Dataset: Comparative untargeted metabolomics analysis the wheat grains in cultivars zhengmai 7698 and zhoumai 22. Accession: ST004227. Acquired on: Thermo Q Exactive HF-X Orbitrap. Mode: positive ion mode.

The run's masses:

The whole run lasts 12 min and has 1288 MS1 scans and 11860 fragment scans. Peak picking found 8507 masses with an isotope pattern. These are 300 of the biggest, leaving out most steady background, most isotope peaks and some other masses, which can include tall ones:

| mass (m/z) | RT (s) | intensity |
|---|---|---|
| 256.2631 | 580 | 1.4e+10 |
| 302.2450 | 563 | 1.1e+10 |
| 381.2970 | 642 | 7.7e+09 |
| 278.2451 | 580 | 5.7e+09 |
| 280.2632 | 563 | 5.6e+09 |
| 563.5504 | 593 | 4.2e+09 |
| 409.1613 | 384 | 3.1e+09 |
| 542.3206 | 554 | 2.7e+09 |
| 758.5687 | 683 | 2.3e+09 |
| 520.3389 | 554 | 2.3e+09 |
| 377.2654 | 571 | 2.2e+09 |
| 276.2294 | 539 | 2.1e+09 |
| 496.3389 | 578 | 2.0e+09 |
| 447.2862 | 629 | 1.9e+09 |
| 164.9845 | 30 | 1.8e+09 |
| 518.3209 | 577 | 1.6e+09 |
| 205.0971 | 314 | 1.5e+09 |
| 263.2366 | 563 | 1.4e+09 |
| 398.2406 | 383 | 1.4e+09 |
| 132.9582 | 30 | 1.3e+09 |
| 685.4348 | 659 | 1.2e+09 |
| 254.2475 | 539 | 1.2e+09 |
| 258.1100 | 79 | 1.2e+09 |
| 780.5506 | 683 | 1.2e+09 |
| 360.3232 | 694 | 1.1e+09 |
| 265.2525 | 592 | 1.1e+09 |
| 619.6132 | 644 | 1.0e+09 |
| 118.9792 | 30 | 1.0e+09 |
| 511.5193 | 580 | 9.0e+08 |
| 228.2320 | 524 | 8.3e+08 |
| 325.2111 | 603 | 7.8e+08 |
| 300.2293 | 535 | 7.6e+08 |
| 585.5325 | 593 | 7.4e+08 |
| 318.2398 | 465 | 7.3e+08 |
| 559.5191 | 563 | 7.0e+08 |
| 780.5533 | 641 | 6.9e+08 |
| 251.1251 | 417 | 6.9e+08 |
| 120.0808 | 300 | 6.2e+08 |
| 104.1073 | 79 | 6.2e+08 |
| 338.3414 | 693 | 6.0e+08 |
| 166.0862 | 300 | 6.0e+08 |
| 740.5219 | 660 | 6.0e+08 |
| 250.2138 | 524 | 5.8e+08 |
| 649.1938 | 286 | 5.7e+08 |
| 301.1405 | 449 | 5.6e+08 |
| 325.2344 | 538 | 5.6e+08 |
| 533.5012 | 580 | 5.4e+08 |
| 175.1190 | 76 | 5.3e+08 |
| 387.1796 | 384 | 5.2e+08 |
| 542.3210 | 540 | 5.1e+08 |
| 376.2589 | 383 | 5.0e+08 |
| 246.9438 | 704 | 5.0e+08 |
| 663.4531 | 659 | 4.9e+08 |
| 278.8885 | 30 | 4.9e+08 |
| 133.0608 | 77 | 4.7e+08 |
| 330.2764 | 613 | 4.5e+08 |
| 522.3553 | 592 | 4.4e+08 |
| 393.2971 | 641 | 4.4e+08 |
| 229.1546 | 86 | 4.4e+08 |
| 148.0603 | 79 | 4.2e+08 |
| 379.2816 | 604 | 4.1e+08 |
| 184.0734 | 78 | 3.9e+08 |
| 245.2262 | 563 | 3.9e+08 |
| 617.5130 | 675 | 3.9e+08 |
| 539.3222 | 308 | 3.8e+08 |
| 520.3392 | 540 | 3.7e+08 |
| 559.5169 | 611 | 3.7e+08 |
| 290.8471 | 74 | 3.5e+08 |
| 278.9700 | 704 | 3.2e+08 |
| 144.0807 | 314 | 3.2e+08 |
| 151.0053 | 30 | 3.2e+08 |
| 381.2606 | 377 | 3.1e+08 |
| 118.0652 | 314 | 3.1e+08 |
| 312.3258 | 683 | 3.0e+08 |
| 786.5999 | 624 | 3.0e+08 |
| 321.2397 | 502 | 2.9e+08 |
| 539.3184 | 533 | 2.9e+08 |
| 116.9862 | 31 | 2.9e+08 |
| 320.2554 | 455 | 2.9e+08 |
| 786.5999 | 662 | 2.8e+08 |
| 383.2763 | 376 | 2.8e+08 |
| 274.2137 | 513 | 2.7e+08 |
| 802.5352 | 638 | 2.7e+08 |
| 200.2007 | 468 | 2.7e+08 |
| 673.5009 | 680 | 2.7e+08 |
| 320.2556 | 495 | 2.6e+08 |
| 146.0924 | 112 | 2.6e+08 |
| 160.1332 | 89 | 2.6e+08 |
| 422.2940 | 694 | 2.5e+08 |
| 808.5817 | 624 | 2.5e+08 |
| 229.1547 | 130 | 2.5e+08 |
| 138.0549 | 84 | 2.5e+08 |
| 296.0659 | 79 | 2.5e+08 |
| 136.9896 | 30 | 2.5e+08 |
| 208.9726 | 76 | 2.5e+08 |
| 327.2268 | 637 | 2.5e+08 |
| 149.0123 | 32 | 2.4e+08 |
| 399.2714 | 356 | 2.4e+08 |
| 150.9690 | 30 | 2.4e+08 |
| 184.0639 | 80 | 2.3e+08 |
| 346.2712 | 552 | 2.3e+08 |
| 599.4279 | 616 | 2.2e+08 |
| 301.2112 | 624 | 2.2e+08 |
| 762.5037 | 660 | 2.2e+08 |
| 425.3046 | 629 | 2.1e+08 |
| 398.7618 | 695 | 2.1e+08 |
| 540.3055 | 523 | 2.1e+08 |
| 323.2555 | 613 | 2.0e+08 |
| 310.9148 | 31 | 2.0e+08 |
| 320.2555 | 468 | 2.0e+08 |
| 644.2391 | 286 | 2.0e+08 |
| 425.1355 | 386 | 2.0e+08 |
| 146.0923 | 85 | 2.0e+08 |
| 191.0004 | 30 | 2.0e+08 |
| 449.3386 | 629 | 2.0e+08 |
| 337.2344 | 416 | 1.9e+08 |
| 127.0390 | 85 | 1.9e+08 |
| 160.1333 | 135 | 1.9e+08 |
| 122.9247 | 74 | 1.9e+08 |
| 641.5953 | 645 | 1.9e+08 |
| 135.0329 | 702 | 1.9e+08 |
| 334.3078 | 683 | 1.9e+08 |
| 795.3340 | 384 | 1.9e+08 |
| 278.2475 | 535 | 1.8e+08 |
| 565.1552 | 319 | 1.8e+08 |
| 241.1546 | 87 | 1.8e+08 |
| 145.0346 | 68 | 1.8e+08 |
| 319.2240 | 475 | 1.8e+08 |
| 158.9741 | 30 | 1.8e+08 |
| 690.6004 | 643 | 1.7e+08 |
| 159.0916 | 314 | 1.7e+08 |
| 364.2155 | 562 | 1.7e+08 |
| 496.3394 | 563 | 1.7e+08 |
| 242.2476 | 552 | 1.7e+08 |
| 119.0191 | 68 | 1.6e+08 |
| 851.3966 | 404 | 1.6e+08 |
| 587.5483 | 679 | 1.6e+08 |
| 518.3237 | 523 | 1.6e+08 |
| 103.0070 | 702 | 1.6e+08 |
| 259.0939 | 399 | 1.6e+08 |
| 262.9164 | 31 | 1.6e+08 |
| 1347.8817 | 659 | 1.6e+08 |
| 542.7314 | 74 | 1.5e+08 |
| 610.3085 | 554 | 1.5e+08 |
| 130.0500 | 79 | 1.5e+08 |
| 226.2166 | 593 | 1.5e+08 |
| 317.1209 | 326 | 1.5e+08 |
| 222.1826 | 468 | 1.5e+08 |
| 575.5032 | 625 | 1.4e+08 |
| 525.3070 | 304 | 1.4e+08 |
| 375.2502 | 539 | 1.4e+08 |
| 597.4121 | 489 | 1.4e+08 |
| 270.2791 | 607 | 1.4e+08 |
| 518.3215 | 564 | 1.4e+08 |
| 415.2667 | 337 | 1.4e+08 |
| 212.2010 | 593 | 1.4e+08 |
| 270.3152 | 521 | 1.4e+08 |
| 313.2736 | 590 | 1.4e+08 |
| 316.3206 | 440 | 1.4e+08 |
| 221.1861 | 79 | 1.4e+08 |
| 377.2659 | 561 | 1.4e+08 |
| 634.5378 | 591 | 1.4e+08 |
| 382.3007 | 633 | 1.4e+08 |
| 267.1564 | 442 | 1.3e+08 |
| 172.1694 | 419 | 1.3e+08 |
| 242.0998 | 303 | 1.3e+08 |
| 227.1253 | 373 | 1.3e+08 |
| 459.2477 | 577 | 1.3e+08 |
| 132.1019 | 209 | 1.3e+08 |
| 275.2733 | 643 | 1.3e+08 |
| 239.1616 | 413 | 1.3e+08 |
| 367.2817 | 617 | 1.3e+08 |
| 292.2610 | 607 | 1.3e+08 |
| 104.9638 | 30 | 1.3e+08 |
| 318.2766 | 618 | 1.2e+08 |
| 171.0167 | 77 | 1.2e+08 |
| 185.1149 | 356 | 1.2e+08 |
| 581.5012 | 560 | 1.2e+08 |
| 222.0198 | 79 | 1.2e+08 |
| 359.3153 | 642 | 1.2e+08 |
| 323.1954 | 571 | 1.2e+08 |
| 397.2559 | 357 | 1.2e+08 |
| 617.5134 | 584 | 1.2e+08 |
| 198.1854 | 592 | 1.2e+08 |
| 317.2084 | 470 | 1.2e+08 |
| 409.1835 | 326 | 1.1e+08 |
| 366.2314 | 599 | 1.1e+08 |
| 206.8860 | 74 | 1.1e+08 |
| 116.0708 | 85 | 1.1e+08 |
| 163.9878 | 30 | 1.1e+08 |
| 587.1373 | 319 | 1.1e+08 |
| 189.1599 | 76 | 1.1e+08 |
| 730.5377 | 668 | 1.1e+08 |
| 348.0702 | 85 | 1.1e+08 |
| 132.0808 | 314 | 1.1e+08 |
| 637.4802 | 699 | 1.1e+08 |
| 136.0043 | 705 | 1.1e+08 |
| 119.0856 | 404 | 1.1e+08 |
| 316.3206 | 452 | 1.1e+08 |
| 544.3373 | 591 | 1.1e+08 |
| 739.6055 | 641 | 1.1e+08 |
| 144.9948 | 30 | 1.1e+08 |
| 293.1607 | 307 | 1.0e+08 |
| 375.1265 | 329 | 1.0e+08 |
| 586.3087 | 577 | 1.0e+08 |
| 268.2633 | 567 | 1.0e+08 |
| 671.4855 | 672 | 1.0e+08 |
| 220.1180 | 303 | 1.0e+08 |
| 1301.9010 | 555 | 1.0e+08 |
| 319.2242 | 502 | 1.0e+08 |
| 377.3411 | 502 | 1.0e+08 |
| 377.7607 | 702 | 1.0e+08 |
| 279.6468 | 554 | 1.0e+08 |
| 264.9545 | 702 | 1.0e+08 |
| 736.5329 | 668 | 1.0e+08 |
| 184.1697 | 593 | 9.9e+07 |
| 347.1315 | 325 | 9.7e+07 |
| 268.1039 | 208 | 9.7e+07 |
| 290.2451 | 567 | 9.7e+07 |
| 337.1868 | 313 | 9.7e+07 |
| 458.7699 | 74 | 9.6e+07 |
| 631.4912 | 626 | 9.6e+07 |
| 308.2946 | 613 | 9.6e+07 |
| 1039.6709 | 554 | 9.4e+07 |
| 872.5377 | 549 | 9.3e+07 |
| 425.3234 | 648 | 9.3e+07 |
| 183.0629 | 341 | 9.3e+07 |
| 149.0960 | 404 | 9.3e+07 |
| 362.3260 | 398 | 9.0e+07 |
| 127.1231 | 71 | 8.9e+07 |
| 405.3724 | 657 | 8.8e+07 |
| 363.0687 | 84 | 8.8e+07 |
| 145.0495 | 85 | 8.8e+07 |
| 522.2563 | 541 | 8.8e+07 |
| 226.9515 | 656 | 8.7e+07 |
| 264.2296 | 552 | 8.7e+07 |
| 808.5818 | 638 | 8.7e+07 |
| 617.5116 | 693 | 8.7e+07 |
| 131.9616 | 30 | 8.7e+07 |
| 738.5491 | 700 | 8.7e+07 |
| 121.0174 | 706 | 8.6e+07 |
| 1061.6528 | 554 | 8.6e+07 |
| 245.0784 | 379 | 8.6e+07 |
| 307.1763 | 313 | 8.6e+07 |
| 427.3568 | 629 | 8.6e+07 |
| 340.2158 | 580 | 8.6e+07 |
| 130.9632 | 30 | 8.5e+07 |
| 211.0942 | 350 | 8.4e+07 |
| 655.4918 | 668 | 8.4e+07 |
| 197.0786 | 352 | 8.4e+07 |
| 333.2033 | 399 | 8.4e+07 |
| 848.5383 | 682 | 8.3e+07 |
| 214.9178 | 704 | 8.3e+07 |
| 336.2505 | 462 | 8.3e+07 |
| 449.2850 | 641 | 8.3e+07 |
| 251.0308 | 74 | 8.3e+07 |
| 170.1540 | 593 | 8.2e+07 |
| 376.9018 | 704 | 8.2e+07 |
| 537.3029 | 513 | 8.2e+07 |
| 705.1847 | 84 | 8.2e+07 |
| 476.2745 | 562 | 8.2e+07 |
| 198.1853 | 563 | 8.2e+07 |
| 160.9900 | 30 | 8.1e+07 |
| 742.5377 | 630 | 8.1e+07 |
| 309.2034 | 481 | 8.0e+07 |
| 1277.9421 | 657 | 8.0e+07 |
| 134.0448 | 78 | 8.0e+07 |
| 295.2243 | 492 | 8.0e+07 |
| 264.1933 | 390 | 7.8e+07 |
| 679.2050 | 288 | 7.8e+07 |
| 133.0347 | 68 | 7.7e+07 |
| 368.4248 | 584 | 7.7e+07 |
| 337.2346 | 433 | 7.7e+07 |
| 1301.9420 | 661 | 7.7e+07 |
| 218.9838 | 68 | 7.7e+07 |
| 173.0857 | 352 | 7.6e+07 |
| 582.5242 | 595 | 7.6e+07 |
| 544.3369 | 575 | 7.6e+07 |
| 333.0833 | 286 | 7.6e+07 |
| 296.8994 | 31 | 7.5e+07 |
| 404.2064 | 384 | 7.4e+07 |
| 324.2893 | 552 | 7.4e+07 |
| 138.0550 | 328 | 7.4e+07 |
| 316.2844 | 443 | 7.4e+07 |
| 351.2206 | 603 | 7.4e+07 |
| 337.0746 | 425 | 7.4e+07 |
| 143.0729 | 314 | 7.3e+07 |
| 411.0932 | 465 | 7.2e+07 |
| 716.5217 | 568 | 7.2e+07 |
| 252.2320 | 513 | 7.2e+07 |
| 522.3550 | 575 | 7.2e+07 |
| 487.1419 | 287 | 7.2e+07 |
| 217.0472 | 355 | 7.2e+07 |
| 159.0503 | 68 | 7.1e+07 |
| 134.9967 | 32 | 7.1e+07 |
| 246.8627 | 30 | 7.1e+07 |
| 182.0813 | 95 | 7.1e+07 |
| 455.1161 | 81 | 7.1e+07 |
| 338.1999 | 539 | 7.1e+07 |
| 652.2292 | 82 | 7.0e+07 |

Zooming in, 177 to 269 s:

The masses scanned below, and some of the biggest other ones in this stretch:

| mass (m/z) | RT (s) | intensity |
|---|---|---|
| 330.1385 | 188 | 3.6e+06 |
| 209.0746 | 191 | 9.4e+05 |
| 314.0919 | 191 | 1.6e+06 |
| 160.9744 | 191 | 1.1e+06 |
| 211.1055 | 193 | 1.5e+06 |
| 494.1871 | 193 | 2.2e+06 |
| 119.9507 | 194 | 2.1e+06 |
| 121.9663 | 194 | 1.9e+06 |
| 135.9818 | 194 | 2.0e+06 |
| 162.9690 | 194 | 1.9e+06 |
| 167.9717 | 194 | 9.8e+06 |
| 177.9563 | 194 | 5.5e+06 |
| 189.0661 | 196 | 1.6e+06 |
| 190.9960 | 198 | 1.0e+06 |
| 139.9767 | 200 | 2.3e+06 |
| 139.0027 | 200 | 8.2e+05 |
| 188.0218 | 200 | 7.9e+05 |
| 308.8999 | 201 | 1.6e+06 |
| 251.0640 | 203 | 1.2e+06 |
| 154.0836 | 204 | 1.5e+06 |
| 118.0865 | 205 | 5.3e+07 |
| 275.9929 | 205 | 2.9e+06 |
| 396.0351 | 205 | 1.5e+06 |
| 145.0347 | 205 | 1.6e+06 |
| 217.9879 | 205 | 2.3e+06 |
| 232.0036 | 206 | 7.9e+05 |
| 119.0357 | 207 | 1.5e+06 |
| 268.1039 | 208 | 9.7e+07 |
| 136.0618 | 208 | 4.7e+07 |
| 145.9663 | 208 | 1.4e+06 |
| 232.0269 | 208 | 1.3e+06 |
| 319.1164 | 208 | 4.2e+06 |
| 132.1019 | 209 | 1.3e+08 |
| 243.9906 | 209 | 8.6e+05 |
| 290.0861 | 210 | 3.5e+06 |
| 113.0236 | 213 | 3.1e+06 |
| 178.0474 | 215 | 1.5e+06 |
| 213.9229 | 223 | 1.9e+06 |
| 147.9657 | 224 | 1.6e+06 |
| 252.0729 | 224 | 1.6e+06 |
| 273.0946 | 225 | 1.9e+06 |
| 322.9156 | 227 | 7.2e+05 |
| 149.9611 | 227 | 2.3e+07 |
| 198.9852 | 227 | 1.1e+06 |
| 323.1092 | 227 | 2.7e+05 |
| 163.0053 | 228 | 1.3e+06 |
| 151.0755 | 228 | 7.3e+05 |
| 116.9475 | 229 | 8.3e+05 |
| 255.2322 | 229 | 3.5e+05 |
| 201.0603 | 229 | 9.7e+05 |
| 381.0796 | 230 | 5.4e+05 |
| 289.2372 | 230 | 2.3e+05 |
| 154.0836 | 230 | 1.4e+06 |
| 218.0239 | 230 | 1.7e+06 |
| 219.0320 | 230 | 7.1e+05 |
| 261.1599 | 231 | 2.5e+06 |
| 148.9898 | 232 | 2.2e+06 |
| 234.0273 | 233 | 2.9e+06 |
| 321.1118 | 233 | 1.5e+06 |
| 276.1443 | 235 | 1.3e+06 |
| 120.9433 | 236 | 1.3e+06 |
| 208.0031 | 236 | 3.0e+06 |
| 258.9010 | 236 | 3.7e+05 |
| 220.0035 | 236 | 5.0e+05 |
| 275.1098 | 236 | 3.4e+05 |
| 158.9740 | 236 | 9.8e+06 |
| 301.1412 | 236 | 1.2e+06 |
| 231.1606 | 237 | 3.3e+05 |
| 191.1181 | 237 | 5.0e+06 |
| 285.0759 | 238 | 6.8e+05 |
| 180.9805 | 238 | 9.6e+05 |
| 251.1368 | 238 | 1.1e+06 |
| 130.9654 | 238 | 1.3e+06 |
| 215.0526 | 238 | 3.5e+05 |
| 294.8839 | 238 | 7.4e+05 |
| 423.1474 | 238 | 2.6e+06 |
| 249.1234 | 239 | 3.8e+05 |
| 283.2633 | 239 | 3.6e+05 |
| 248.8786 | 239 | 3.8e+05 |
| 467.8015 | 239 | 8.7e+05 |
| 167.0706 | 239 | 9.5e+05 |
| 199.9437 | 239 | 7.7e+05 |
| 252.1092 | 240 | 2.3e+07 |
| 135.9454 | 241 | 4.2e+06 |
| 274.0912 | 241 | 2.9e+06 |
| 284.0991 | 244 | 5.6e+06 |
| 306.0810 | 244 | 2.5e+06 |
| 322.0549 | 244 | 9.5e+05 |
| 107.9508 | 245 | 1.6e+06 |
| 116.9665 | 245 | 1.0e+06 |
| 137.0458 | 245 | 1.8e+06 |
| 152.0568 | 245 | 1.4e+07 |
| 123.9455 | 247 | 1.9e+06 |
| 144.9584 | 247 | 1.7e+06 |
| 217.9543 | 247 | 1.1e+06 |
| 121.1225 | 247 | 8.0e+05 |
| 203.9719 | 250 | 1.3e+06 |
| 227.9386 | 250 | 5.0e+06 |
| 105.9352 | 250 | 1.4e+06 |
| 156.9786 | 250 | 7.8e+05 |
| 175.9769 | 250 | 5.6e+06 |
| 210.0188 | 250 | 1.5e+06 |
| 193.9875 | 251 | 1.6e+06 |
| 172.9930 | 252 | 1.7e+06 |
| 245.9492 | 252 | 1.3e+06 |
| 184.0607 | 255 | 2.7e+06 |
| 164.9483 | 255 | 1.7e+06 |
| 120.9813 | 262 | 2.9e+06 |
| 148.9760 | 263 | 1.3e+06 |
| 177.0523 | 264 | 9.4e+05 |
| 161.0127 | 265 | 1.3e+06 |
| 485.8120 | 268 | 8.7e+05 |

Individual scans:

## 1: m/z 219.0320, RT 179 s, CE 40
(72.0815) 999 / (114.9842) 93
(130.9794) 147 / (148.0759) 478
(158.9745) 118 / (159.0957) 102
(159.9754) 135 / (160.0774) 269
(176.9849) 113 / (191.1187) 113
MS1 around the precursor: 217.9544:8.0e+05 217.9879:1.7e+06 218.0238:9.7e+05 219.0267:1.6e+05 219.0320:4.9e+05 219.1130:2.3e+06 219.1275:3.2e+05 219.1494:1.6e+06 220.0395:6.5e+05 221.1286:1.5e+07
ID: Not annotated. The spectrum may be mixed.

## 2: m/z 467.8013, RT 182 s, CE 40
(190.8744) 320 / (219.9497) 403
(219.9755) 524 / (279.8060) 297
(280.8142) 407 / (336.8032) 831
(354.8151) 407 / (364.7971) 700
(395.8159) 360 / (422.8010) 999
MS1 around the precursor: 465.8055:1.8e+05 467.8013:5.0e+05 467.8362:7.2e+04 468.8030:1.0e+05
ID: Reads as inorganic or metal-containing ion. (p = 0.80)

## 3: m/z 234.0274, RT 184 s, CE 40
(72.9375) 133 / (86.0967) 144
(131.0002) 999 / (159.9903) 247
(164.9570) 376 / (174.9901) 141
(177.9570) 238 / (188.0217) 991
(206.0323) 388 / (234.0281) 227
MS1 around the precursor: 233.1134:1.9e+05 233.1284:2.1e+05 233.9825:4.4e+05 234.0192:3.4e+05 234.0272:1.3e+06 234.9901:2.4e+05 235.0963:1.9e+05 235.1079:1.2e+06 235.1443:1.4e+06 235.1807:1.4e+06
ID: Formula candidates: C6H9N3O5P+ 0.54. The first would be C6H8N3O5P as [M+H]+. Assuming C6H9N3O5P+: assigned ions: 206.0323 C5H9N3O4P+, 188.0217 C5H7N3O3P+, 174.9901 C4H4N2O4P+, 159.9903 C3H3N3O3P+. Neutral losses: CO to 206.0323, CH2O2 to 188.0217.

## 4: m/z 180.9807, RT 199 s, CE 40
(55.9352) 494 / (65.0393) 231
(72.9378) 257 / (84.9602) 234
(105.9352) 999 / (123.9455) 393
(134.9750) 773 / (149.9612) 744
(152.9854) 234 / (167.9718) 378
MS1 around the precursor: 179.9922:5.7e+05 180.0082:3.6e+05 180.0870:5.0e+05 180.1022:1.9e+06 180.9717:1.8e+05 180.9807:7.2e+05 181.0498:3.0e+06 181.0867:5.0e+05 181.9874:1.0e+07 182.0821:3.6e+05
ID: Reads as inorganic or metal-containing ion. (p = 0.80) The spectrum may be mixed.

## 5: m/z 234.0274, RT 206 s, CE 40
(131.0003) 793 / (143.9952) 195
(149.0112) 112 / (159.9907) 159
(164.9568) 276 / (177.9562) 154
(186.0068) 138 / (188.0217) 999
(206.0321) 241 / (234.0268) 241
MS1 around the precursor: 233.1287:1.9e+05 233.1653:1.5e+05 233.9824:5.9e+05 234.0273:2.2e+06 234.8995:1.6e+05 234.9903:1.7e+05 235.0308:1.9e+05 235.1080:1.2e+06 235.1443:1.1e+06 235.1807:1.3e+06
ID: Formula candidates: C6H9N3O5P+ 0.40. Neutral losses: CO to 206.0321, CH2O2 to 188.0217.

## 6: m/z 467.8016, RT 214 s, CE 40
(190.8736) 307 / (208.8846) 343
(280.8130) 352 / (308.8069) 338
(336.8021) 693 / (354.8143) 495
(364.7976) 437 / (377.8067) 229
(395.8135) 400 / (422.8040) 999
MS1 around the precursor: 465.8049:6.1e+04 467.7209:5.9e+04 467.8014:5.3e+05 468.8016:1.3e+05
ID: Reads as inorganic or metal-containing ion. (p = 0.80)

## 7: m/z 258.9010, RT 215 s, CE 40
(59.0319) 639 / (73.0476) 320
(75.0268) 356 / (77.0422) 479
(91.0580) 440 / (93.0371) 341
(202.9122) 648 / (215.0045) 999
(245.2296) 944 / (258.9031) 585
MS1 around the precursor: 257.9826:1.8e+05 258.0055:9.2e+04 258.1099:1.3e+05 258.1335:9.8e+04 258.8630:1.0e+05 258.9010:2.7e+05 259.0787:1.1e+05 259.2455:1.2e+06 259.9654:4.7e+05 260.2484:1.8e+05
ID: No annotation. The spectrum may be mixed.

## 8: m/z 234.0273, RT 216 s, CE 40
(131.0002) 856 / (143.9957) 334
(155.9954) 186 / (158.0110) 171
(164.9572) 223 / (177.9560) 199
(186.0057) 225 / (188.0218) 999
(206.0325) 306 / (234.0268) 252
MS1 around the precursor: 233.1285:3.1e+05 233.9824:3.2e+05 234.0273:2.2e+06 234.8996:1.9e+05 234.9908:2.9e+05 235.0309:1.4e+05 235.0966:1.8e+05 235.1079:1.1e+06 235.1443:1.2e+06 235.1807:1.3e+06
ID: Likely nickel adduct ion: NiC7H14NO4+. (p = 0.63)

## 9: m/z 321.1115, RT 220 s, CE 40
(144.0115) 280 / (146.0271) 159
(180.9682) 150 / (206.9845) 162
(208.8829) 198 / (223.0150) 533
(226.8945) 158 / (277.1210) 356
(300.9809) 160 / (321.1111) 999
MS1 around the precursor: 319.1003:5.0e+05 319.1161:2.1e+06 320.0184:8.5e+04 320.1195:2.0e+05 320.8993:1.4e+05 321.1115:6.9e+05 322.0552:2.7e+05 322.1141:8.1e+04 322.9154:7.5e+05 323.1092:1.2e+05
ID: Unassigned.

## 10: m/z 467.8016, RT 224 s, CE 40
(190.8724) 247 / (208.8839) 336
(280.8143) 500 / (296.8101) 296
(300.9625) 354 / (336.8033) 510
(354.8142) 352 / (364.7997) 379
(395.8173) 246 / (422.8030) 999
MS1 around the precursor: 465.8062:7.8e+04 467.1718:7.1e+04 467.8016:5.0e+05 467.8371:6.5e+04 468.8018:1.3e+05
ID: Reads as inorganic or metal-containing ion. (p = 0.80)

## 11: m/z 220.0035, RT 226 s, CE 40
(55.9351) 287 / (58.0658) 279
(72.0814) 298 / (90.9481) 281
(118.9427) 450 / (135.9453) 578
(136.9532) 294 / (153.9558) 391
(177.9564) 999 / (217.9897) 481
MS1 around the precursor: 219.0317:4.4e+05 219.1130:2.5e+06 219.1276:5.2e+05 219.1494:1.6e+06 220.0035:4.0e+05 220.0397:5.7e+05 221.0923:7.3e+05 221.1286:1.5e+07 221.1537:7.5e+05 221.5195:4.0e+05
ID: Reads as inorganic or metal-containing ion. (p = 0.80) The spectrum may be mixed.

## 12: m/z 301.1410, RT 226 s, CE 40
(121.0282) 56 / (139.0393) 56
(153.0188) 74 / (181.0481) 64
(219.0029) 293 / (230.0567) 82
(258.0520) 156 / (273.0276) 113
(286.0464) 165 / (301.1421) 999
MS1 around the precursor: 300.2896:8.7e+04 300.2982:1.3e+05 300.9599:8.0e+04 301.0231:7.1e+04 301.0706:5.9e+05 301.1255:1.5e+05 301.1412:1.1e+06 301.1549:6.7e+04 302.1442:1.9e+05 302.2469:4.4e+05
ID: The ion is C16H22NaO4+. This ion alone may not settle the call.

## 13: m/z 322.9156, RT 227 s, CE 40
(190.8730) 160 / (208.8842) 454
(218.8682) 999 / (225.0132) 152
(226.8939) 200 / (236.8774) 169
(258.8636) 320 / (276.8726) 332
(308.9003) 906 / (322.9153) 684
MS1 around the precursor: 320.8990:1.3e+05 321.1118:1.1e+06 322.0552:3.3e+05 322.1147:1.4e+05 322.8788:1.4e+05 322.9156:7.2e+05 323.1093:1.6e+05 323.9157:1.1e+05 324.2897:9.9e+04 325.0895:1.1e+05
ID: Reads as inorganic or metal-containing ion. (p = 0.80)

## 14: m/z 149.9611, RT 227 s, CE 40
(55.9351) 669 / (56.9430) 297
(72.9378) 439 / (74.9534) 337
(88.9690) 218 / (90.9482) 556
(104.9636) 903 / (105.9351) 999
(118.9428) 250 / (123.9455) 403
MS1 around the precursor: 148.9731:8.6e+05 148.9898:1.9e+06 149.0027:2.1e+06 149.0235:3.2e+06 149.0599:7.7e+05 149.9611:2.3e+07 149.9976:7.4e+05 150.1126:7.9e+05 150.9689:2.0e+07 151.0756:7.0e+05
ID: Reads as inorganic or metal-containing ion. (p = 0.80)

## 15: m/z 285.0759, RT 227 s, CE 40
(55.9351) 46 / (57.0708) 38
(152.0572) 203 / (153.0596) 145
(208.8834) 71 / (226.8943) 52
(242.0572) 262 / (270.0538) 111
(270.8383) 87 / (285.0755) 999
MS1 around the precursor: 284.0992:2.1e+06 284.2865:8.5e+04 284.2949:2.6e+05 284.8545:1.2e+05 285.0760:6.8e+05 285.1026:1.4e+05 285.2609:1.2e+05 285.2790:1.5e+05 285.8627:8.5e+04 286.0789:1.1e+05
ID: Best ion formula, uncertain: C16H13O5+. The call may need more than this one scan.

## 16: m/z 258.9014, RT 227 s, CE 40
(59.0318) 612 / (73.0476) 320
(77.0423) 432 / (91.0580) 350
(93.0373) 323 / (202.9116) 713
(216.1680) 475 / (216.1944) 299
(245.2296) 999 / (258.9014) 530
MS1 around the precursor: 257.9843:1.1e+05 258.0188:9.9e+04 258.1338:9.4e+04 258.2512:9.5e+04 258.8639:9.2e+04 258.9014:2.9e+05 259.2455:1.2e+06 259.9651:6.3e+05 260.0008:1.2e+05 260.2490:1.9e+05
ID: No annotation. The spectrum may be mixed.

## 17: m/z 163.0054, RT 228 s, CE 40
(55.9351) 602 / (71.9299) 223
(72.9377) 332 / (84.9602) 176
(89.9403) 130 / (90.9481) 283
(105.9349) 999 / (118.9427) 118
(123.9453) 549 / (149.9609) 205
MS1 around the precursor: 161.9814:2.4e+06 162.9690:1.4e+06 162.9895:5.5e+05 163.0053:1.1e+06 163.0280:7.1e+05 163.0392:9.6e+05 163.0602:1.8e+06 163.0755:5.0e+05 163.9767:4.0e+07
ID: Reads as inorganic or metal-containing ion. (p = 0.80) The spectrum may be mixed.

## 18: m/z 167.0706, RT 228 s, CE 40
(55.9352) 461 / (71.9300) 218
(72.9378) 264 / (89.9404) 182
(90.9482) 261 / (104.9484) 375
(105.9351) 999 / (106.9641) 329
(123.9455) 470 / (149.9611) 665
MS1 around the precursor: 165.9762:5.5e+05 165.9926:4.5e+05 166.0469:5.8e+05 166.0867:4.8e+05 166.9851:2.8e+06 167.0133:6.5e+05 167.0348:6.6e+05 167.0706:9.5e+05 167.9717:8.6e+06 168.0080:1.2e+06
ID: Best ion formula, uncertain: C9H11O3+. May be an in-source fragment. Some main peaks are unassigned, so the spectrum may be mixed. The spectrum may be mixed.

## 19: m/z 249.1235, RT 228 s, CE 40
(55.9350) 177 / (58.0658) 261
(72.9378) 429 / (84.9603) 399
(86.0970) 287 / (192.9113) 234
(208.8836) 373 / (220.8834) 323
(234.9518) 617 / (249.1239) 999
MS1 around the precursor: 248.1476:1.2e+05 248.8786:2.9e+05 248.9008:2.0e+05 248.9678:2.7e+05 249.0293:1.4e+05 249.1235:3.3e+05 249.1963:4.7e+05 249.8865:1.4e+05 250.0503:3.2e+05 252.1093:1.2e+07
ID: Reads as inorganic or metal-containing ion. (p = 0.80) The spectrum may be mixed.

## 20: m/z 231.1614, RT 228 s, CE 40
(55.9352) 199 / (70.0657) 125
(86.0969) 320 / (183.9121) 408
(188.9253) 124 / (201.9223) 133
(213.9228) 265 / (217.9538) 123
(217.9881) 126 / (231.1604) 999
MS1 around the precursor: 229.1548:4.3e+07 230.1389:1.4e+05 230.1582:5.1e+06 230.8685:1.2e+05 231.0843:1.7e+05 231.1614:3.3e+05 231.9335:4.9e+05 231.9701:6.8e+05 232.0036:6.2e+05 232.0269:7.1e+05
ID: Best ion formula, uncertain: C11H21N2O3+. The selected precursor is its M+2 isotope peak. The spectrum may be mixed.

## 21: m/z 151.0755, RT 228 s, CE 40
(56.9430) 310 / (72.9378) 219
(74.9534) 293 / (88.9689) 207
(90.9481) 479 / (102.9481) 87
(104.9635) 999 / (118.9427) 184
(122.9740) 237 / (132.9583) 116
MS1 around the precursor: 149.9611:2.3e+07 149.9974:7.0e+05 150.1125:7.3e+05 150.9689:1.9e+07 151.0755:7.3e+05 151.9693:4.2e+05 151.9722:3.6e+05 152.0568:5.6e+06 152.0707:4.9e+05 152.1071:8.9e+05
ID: Reads as inorganic or metal-containing ion. (p = 0.80) The spectrum may be mixed.

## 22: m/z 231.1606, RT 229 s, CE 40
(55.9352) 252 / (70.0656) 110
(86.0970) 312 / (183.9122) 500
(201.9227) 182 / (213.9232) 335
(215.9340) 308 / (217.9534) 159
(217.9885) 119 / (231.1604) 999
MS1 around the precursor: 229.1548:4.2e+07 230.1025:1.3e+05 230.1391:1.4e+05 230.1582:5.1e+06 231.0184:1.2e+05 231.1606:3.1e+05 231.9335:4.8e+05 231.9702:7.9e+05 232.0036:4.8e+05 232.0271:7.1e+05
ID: Small ions: 70.0656 C4H8N+. Possible markers: 70.0656 (proline immonium). The spectrum may be mixed.

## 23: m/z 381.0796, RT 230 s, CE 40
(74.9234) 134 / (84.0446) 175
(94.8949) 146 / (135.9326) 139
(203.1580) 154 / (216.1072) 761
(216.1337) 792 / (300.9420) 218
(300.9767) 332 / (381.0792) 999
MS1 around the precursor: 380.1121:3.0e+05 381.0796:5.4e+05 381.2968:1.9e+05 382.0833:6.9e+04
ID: Reads as inorganic or metal-containing ion. This scan alone may not settle the call. (p = 0.78)

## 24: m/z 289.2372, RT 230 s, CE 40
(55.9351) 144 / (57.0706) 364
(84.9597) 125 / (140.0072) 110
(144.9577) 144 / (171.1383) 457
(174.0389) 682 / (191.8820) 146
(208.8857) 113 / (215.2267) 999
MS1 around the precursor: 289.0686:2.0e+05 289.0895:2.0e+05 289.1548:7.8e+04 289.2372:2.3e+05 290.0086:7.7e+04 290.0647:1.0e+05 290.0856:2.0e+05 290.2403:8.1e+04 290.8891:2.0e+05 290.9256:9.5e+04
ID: Best ion formula, uncertain: C16H33O4+. This scan alone may not settle the call. Some main peaks are unassigned, so the spectrum may be mixed. The spectrum may be mixed.

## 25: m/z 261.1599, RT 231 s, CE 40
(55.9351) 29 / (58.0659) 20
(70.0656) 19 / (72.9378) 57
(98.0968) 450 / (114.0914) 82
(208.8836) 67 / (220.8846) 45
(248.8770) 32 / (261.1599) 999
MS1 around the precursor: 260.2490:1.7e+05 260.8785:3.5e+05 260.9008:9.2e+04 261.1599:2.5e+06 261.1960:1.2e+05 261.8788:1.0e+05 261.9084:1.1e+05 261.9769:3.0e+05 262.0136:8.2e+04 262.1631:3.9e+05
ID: Formula candidates: C15H21N2O2+ 0.49. Small ions: 98.0968 C6H12N+.

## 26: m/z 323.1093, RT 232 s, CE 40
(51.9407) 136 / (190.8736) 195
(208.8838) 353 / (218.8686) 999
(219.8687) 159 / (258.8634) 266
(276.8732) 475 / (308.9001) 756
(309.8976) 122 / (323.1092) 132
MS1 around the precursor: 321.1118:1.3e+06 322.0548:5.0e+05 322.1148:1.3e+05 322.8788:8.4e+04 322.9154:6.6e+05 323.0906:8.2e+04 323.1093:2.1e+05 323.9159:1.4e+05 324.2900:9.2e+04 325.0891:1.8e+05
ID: Best ion formula, uncertain: C10H16N6NaO5+. This ion alone may not settle the call. Some main peaks are unassigned, so the spectrum may be mixed. The spectrum may be mixed.

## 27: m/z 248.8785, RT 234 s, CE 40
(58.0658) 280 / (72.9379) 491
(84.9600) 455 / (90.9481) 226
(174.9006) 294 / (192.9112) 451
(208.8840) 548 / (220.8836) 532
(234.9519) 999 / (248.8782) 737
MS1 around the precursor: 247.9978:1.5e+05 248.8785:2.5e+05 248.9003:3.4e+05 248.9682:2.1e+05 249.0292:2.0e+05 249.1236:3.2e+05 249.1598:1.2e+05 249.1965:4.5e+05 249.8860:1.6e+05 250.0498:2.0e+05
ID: Reads as inorganic or metal-containing ion. (p = 0.80) The spectrum may be mixed.

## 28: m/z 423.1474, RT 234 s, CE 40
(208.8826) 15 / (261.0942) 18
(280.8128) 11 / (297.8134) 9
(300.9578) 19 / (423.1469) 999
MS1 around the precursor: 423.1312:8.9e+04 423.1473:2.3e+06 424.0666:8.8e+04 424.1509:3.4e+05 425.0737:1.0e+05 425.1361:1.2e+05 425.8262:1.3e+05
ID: Best ion formula, uncertain: C15H28NaO12+. This scan alone may not settle the call.

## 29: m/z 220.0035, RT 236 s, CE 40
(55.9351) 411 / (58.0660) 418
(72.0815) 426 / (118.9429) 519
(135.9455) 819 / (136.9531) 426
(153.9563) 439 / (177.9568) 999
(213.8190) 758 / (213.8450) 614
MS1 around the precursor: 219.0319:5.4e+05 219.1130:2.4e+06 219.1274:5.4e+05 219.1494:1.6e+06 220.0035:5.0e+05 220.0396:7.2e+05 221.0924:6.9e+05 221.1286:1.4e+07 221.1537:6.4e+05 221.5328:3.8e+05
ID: Reads as inorganic or metal-containing ion. (p = 0.80) The spectrum may be mixed.

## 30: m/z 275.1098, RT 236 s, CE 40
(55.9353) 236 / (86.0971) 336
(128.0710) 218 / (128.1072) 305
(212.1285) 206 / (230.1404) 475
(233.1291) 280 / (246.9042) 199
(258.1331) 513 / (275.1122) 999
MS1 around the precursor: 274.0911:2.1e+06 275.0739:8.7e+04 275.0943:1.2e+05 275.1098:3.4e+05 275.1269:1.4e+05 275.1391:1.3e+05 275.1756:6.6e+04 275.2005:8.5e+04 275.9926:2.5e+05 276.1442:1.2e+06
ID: Small ions: 128.1072 C7H14NO+. The spectrum may be mixed.

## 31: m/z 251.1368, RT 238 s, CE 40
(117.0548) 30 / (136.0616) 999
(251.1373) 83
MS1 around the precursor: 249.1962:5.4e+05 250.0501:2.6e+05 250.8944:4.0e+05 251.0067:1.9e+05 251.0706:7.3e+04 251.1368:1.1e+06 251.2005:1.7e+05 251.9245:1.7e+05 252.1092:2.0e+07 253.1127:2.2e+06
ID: The ion is C11H20N2NaO3+. This ion alone may not settle the call. (p = 0.97)

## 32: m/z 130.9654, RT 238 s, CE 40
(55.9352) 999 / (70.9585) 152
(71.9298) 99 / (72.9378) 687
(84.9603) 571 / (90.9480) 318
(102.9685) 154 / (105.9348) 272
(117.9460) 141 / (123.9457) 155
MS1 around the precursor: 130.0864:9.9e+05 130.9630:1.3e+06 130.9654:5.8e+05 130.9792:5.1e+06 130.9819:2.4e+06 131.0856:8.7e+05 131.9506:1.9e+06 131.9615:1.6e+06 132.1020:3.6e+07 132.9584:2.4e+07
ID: Reads as inorganic or metal-containing ion. (p = 0.80) The spectrum may be mixed.

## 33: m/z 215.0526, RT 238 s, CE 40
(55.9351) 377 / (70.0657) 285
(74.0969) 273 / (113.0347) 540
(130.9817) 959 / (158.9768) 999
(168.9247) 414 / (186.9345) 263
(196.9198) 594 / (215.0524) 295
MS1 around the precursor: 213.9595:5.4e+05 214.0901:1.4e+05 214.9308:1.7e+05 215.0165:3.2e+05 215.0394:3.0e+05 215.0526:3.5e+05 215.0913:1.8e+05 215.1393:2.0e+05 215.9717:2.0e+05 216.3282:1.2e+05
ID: Small ions: 113.0347 C4H5N2O2+. The spectrum may be mixed.

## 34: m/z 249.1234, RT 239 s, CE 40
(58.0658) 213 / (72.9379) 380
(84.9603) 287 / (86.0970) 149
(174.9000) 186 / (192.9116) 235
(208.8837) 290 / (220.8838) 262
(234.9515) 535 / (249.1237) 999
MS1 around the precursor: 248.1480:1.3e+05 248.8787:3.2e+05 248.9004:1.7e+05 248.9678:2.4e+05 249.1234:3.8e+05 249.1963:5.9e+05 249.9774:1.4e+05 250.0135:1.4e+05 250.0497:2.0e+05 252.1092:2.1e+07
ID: Reads as inorganic or metal-containing ion. (p = 0.80) The spectrum may be mixed.

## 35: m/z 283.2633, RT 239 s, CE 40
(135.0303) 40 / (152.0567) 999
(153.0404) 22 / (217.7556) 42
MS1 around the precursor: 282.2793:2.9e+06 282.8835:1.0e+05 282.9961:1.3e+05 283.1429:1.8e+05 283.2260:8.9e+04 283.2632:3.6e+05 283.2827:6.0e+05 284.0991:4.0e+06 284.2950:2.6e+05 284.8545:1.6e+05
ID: Best ion formula, uncertain: C18H35O2+. The call may need more than this one scan. Some main peaks are unassigned, so the spectrum may be mixed. The spectrum may be mixed.

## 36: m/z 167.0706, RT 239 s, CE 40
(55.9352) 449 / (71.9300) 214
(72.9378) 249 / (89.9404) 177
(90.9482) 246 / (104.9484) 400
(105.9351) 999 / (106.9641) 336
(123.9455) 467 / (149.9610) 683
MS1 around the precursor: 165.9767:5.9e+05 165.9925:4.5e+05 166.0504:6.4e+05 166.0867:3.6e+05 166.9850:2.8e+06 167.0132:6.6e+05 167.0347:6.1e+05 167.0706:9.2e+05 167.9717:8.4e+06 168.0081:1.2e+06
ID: Best ion formula, uncertain: C9H11O3+. May be an in-source fragment. Some main peaks are unassigned, so the spectrum may be mixed. The spectrum may be mixed.

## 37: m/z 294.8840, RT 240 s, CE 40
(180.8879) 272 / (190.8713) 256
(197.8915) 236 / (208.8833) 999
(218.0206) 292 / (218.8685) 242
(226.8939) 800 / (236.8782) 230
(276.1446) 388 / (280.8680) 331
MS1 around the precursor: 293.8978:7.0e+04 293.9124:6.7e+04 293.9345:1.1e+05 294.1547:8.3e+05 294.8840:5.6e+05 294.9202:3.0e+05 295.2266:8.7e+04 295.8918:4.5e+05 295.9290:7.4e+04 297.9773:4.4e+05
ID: Reads as inorganic or metal-containing ion. (p = 0.80) The spectrum may be mixed.

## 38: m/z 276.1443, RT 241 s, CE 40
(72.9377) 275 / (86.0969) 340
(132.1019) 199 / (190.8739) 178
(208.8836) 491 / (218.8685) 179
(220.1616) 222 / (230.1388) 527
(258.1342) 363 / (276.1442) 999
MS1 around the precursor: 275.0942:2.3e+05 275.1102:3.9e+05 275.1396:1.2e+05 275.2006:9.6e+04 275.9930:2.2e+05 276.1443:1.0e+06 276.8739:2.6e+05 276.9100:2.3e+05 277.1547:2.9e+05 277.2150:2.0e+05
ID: The ion is C12H22NO6+. (p = 0.98). Class: Carboxylic acids and derivatives.
Peak assignments: 86.0969 = C5H12N+ (loss of C7H10O6); 132.1019 = C6H14NO2+ (loss of C6H8O4); 230.1388 = C11H20NO4+ (loss of CH2O2); 258.1342 = C12H20NO5+ (loss of H2O); 276.1442 = precursor

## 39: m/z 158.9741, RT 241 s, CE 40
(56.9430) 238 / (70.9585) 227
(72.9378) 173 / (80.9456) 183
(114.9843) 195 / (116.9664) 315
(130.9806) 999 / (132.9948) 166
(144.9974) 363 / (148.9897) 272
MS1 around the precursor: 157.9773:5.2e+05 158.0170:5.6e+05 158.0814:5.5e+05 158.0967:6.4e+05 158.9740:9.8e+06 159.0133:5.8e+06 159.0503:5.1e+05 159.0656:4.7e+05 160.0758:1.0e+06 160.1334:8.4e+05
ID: Reads as inorganic or metal-containing ion. (p = 0.80)

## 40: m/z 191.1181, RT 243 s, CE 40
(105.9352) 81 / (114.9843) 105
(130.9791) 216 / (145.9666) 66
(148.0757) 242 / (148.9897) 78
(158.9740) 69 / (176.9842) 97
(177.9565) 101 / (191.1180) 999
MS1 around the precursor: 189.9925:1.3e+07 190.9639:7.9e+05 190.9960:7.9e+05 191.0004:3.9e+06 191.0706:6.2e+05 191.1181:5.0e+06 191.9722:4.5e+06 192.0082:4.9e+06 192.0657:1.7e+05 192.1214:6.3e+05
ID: Reads as inorganic or metal-containing ion. (p = 0.80) The spectrum may be mixed.

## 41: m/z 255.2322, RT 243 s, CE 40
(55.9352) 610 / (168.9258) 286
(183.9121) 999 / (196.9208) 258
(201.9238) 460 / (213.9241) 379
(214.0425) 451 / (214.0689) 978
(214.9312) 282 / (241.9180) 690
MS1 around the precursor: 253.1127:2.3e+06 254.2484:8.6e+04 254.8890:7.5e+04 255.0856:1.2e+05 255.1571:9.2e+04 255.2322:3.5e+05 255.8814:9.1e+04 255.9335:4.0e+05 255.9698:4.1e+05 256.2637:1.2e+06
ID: Best ion formula, uncertain: C16H31O2+. The call may need more than this one scan. Some main peaks are unassigned, so the spectrum may be mixed. The spectrum may be mixed.

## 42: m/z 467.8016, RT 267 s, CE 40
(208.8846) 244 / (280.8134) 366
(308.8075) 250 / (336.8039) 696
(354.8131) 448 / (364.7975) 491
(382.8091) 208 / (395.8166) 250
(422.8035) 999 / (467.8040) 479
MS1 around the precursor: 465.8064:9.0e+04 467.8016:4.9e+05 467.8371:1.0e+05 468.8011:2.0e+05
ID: Reads as inorganic or metal-containing ion. (p = 0.80)

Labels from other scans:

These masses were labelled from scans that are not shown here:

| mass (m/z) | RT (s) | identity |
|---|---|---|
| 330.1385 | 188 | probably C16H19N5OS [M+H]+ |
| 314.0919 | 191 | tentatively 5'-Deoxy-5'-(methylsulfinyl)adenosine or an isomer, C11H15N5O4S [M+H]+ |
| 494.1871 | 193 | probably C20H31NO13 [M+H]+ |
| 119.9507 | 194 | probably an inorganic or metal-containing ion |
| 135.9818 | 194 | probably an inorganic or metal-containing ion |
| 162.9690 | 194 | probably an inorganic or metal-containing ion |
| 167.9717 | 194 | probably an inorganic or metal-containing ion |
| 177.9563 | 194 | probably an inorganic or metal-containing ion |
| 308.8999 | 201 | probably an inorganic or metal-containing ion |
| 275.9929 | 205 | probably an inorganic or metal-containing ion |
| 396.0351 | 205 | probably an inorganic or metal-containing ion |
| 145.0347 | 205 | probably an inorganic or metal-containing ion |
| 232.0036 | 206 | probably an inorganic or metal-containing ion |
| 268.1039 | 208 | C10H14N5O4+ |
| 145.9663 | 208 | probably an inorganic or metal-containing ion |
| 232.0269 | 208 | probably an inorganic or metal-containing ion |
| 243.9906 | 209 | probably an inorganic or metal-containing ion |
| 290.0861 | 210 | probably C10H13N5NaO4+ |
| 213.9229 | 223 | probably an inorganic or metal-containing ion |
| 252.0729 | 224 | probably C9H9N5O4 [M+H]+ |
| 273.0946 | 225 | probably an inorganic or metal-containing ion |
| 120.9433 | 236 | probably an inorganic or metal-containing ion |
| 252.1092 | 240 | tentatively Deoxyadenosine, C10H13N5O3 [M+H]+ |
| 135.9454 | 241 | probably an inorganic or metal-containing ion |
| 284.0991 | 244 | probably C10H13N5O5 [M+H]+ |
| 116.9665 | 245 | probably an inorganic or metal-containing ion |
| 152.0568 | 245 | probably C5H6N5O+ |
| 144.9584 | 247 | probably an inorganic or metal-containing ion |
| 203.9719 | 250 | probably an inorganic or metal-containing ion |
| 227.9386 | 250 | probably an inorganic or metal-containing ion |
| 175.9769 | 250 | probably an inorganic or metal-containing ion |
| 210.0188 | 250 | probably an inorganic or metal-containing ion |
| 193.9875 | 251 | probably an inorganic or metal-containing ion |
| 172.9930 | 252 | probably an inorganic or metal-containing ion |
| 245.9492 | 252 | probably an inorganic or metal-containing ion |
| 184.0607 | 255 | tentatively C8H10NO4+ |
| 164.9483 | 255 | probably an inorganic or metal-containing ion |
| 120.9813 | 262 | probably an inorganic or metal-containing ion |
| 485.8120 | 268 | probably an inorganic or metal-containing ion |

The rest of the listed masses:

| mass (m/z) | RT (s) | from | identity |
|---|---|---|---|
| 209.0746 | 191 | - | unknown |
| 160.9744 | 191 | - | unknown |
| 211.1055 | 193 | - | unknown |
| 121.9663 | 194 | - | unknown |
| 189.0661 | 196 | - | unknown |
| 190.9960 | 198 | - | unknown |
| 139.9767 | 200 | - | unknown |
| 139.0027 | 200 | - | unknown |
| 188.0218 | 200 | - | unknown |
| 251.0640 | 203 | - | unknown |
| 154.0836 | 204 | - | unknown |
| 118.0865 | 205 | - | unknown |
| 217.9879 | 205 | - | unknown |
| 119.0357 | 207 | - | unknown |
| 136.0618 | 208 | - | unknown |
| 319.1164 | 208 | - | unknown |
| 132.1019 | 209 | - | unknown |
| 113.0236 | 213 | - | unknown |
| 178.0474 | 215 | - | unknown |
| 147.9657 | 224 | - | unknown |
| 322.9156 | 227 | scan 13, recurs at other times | probably an inorganic or metal-containing ion (perhaps background, or a peak's tail) |
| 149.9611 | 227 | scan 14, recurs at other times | probably an inorganic or metal-containing ion (perhaps background, or a peak's tail) |
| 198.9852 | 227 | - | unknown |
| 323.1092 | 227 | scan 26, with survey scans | probably an isotope peak of 321.1118, and not the ion that its scan alone suggests |
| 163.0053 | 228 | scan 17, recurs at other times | probably an inorganic or metal-containing ion (perhaps background, or a peak's tail) |
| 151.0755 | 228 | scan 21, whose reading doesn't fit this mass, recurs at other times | unknown (perhaps background, or a peak's tail) |
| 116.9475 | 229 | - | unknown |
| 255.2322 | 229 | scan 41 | tentatively C16H31O2+ (the spectrum may be mixed) |
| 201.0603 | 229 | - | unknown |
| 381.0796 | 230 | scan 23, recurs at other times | probably an inorganic or metal-containing ion (perhaps background, or a peak's tail) |
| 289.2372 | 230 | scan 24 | tentatively C16H33O4+ (the spectrum may be mixed) |
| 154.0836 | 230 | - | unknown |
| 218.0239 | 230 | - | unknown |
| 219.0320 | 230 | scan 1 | unknown |
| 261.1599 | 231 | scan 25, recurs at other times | unknown (perhaps background, or a peak's tail) |
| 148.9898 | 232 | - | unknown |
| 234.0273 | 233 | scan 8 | probably a nickel adduct ion |
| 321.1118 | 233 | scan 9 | unknown |
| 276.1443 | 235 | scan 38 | C12H22NO6+ |
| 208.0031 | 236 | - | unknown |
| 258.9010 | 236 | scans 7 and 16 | unknown |
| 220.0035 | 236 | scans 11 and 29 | probably an inorganic or metal-containing ion |
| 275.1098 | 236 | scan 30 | unknown |
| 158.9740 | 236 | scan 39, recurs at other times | probably an inorganic or metal-containing ion (perhaps background, or a peak's tail) |
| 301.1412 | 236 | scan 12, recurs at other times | probably C16H22NaO4+ (perhaps background, or a peak's tail) |
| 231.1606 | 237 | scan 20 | perhaps an isotope peak of C11H21N2O3+ |
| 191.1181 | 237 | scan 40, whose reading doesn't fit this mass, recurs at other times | unknown (perhaps background, or a peak's tail) |
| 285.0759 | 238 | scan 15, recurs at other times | tentatively C16H13O5+ (perhaps background, or a peak's tail) |
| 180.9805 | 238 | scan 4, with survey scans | probably an isotope peak of 178.9851 |
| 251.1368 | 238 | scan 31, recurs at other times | probably C11H20N2NaO3+ (perhaps background, or a peak's tail) |
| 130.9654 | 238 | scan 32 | probably an inorganic or metal-containing ion |
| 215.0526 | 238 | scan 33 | unknown |
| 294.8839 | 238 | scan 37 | probably an inorganic or metal-containing ion |
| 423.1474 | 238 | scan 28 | tentatively C15H28NaO12+ |
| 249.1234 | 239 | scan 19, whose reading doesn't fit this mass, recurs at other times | unknown (perhaps background, or a peak's tail) |
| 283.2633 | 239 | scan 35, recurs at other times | tentatively C18H35O2+ (the spectrum may be mixed) (perhaps background, or a peak's tail) |
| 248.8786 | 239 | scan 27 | probably an inorganic or metal-containing ion |
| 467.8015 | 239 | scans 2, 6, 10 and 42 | probably an inorganic or metal-containing ion |
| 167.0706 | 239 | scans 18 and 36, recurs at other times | tentatively C9H11O3+ (the spectrum may be mixed) (perhaps background, or a peak's tail) |
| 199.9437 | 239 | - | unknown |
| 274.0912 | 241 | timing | probably [M+Na]+ of the molecule that gives 252.1092 (tentatively Deoxyadenosine) |
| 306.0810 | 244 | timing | probably [M+Na]+ of the molecule that gives 284.0991 (C10H13N5O5) |
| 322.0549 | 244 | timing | probably [M+K]+ of the molecule that gives 284.0991 (C10H13N5O5) |
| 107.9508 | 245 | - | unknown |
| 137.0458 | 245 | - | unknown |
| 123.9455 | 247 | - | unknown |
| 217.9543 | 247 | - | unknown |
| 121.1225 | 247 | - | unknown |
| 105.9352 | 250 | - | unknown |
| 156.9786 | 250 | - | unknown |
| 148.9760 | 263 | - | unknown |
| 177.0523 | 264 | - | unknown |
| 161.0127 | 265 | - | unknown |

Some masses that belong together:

- At 240 s, 2 masses probably come from one molecule, tentatively Deoxyadenosine (C10H13N5O3): 252.1092 [M+H]+ and 274.0912 [M+Na]+.
- At 244 s, 3 masses probably come from one molecule, C10H13N5O5: 284.0991 [M+H]+, 306.0810 [M+Na]+ and 322.0549 [M+K]+.